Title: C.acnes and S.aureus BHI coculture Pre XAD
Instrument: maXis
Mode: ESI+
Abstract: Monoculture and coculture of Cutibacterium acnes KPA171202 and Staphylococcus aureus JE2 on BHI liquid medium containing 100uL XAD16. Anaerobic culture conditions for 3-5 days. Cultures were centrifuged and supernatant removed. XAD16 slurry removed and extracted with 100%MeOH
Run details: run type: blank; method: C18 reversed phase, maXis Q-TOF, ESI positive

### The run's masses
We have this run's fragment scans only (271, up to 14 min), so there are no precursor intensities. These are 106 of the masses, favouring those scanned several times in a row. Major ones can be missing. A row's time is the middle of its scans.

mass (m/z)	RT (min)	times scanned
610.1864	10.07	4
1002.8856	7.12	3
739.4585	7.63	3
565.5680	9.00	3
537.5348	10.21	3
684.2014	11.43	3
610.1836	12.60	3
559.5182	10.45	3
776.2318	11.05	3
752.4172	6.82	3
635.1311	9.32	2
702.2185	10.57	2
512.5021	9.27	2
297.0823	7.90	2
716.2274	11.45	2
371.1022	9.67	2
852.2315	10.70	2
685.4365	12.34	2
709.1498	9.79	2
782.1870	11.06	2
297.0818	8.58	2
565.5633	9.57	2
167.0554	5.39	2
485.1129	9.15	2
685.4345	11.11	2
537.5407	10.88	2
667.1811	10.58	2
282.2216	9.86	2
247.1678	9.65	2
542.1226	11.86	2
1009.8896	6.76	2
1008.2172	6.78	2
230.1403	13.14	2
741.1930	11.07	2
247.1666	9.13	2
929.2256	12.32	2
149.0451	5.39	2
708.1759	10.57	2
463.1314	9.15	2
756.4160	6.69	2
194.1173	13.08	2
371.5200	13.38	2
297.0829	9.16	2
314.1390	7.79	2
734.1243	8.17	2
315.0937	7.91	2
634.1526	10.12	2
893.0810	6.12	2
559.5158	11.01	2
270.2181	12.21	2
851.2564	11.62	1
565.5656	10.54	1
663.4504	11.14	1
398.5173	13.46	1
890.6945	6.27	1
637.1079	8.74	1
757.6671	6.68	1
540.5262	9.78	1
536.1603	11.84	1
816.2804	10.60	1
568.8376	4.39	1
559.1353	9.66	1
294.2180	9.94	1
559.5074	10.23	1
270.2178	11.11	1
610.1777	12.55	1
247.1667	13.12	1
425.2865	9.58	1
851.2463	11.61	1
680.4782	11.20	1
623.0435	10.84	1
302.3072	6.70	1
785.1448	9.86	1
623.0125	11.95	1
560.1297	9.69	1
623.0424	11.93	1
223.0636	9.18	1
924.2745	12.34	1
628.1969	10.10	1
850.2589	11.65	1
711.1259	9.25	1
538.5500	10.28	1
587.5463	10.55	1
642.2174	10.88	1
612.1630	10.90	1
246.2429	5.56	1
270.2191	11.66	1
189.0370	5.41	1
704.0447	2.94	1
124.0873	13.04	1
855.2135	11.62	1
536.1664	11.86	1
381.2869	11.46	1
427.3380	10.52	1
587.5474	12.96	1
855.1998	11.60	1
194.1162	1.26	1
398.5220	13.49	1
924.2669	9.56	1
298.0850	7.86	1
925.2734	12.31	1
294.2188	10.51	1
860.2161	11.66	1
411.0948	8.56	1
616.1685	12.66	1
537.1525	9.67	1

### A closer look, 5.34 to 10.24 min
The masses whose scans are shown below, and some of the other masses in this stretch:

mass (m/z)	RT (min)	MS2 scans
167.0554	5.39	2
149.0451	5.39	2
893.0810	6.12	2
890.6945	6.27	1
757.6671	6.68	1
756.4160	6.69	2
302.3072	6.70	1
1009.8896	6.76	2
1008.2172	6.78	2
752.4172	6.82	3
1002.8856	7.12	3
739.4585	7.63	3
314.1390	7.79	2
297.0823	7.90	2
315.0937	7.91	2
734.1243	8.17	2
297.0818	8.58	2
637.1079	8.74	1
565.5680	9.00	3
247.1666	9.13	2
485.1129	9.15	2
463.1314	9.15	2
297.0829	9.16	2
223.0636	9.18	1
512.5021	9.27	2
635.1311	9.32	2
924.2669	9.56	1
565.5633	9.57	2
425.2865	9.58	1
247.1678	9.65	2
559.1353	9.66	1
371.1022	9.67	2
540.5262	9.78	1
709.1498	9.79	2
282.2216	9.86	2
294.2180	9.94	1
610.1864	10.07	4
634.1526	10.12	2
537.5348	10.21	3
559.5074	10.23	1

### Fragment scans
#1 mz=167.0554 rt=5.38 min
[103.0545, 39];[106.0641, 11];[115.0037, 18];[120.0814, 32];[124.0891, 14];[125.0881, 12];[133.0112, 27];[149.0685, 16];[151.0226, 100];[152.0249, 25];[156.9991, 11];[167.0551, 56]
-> Unknown.

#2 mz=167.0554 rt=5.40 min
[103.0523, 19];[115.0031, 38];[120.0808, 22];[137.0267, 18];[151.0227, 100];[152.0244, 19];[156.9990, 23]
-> No confident match or formula.

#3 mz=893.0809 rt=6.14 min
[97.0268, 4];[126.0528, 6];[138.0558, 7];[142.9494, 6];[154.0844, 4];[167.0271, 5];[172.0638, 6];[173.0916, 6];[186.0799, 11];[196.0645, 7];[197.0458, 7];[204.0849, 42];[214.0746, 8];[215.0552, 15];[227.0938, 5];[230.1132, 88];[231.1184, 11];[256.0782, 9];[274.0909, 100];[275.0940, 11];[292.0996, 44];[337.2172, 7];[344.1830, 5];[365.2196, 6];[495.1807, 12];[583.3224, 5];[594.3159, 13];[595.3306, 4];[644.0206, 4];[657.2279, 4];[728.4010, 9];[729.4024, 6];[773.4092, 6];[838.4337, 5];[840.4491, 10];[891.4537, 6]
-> Small ions: 173.0916 C7H13N2O3+, 138.0558 C7H8NO2+.

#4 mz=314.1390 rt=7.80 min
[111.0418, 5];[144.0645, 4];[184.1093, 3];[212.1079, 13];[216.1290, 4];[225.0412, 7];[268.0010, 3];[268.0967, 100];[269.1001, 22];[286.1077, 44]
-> Likely Coumarin 314, CCOC(=O)c1cc2cc3c4c(c2oc1=O)CCCN4CCC3 (C18H19NO4, [M+H]+). Likely class: Coumarins and derivatives.
Fragment ions: 212.1079 C14H14NO+; 268.0967 C16H14NO3+ (loss of C2H6O); 286.1077 C16H16NO4+ (loss of C2H4)
Ranked candidates for C18H19NO4 [M+H]+: Coumarin 314, CCOC(=O)c1cc2cc3c4c(c2oc1=O)CCCN4CCC3 0.88; none of these 0.12

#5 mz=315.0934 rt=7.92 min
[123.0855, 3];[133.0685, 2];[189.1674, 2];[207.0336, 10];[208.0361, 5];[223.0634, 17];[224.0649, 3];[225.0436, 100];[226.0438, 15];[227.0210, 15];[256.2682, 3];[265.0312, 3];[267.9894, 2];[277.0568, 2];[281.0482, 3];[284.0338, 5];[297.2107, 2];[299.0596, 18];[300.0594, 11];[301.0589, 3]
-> Likely siloxane background ion.

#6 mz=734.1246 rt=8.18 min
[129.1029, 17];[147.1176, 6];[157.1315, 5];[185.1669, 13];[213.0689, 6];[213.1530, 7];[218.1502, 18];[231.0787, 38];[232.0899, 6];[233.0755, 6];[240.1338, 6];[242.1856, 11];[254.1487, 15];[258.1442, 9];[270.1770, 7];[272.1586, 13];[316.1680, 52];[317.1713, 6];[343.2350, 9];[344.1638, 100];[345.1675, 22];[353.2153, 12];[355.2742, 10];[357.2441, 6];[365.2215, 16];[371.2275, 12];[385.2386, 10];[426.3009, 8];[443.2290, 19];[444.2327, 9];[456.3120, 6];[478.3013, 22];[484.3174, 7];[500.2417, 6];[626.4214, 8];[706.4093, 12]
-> Small ions: 147.1176 C11H15+, 129.1029 C6H13N2O+.

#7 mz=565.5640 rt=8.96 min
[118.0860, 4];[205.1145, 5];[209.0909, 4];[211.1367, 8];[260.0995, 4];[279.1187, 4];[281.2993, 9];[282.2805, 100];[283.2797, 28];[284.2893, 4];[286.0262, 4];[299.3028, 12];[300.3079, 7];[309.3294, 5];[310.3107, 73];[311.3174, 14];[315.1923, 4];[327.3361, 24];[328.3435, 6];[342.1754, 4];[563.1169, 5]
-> Likely N-[2-(hexadecanoylamino)ethyl]octadecanamide, CCCCCCCCCCCCCCCCCC(=O)NCCNC(=O)CCCCCCCCCCCCCCC or a close isomer (C36H72N2O2, [M+H]+).
Fragment ions: 282.2805 C18H36NO+; 310.3107 C20H40NO+; 327.3361 C20H43N2O+

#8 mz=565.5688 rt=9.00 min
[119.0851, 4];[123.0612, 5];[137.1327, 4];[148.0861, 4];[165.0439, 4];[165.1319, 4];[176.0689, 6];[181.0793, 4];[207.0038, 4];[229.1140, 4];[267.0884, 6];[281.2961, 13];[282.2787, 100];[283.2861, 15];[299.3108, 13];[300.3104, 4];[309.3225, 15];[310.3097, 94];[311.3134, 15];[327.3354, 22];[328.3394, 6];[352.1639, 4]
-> Likely N-[2-(hexadecanoylamino)ethyl]octadecanamide, CCCCCCCCCCCCCCCCCC(=O)NCCNC(=O)CCCCCCCCCCCCCCC or a close isomer (C36H72N2O2, [M+H]+).
Fragment ions: 119.0851 C9H11+; 281.2961 C18H37N2+; 282.2787 C18H36NO+; 310.3097 C20H40NO+; 327.3354 C20H43N2O+

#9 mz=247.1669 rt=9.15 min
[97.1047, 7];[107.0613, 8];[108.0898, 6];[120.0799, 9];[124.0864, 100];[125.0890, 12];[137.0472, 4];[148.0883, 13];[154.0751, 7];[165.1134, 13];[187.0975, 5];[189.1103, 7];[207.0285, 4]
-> Best ion formula, uncertain: C12H19N6+. This spectrum alone may not be enough to confirm it.
Fragment ions: 107.0613 C6H7N2+; 120.0799 C8H10N+; 124.0864 C6H10N3+; 165.1134 C8H13N4+ (loss of C4H6N2); 187.0975 C10H11N4+ (loss of C2H8N2)

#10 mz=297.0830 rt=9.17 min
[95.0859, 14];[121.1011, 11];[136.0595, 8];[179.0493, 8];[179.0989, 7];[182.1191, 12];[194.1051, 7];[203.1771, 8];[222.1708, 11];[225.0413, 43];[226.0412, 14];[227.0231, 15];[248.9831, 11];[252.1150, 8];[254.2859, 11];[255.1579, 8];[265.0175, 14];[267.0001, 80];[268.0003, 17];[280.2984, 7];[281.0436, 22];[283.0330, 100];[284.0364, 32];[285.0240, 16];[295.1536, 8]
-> Small ions: 95.0859 C7H11+.

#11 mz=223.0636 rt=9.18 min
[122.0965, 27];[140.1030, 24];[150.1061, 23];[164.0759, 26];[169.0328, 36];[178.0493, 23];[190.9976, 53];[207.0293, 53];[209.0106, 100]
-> Likely metal adduct ion.

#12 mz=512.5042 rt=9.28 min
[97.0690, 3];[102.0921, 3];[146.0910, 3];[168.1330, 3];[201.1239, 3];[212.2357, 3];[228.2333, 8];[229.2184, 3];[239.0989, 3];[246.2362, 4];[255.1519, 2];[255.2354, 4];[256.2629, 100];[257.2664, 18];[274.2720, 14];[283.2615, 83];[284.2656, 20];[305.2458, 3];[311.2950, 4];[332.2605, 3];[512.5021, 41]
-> Composition C32H66NO3+; not identified further. A better scan would help confirm this.

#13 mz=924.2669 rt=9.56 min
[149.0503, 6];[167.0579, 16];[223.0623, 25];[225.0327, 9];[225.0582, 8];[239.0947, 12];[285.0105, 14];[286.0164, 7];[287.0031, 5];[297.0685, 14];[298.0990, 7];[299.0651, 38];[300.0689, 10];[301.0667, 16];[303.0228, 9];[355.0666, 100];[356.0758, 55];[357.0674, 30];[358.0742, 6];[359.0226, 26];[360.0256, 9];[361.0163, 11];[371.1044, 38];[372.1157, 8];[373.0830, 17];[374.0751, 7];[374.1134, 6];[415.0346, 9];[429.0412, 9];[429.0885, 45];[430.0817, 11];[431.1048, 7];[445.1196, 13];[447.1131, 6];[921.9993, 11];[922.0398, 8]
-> Likely siloxane background ion.

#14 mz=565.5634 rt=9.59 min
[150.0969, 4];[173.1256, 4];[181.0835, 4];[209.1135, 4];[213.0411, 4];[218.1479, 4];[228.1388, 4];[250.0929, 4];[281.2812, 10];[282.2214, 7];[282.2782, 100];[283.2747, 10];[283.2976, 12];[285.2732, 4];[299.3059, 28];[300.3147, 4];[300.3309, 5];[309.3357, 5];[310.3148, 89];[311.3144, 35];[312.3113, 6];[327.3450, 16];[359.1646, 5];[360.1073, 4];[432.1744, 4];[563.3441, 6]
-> Composition C36H73N2O2+; not identified further. A better scan would help confirm this.

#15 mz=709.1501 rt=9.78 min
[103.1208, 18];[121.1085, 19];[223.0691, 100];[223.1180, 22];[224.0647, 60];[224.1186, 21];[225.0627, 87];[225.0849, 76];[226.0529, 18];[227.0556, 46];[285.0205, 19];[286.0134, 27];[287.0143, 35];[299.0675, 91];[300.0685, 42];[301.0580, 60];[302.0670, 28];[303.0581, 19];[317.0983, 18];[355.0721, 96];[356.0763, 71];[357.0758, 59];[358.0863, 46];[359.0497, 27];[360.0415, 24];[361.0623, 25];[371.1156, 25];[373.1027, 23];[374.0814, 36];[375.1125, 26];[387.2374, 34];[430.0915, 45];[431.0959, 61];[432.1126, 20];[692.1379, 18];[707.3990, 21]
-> Ranked ion formulas (unconfirmed): C33H29N2O16+, score 0.09.

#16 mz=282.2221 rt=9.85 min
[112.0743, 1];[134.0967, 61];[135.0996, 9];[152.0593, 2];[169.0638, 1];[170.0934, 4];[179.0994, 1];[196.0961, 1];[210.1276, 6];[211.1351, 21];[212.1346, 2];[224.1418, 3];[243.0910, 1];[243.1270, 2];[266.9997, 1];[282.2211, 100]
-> Likely formula C20H27N ([M+H]+, ion C20H28N+). A better scan would help confirm this.
Fragment ions: 134.0967 C9H12N+; 210.1276 C15H16N+ (loss of C5H12); 211.1351 C15H17N+•; 282.2211 C20H28N+ (precursor)
Ranked candidates for C20H27N [M+H]+: N-phenyl-4-(2,4,4-trimethylpentan-2-yl)aniline, CC(C)(C)CC(C)(C)c1ccc(Nc2ccccc2)cc1 0.29; DBDPA, CC(C)(C)c1ccc(Nc2ccc(C(C)(C)C)cc2)cc1 0.03; none of these 0.68

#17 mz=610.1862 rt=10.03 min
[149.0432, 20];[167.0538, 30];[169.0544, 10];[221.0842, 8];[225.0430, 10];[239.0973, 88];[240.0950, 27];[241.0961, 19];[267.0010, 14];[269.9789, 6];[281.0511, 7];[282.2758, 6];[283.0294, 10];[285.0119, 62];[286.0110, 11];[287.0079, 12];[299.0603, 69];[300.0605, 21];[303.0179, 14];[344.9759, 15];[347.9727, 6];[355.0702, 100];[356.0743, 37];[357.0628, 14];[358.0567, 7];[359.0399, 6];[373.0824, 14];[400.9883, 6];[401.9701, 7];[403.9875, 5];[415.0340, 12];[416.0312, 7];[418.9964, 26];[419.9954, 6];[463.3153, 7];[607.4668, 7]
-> Likely siloxane background ion.

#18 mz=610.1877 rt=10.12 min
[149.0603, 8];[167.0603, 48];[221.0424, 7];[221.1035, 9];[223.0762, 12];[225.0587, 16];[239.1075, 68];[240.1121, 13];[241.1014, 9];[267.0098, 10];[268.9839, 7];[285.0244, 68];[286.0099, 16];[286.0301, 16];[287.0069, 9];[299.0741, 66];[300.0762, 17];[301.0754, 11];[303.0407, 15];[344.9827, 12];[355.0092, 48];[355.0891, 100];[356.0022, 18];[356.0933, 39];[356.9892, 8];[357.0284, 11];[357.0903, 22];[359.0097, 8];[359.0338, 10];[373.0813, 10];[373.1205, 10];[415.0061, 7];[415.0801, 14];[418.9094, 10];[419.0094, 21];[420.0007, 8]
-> Likely siloxane background ion. A better scan would help confirm this.

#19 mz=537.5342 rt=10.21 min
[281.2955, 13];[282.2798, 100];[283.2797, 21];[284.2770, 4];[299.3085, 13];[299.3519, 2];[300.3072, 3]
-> Ranked ion formulas (unconfirmed): C34H69N2O2+, score 0.30.

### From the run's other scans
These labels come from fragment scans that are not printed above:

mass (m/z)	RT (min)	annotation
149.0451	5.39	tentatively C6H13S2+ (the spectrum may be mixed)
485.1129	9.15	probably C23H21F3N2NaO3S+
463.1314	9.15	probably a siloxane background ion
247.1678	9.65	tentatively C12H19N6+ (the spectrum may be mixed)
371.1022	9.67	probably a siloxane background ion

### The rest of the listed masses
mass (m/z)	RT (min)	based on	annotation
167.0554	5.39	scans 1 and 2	unknown
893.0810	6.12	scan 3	unknown
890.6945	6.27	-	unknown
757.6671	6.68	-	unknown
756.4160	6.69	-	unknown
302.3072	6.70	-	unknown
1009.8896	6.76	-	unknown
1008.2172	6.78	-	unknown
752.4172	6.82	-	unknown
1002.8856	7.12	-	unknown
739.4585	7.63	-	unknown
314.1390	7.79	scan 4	likely Coumarin 314, C18H19NO4 [M+H]+, usually a lab contaminant
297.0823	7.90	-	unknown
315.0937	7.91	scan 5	probably a siloxane background ion
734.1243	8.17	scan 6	unknown
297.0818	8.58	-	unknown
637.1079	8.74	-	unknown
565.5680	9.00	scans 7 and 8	likely N-[2-(hexadecanoylamino)ethyl]octadecanamide or an isomer, C36H72N2O2 [M+H]+, usually a lab contaminant
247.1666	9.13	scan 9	tentatively C12H19N6+
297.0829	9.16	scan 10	unknown
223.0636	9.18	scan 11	probably a metal adduct ion
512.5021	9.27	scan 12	probably C32H66NO3+
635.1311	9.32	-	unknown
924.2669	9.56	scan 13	probably a siloxane background ion
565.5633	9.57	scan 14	probably C36H73N2O2+
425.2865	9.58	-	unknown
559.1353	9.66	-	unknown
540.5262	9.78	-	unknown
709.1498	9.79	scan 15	unknown
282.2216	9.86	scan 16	probably C20H27N [M+H]+
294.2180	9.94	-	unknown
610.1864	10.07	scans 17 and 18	probably a siloxane background ion
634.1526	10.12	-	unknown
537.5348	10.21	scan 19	unknown
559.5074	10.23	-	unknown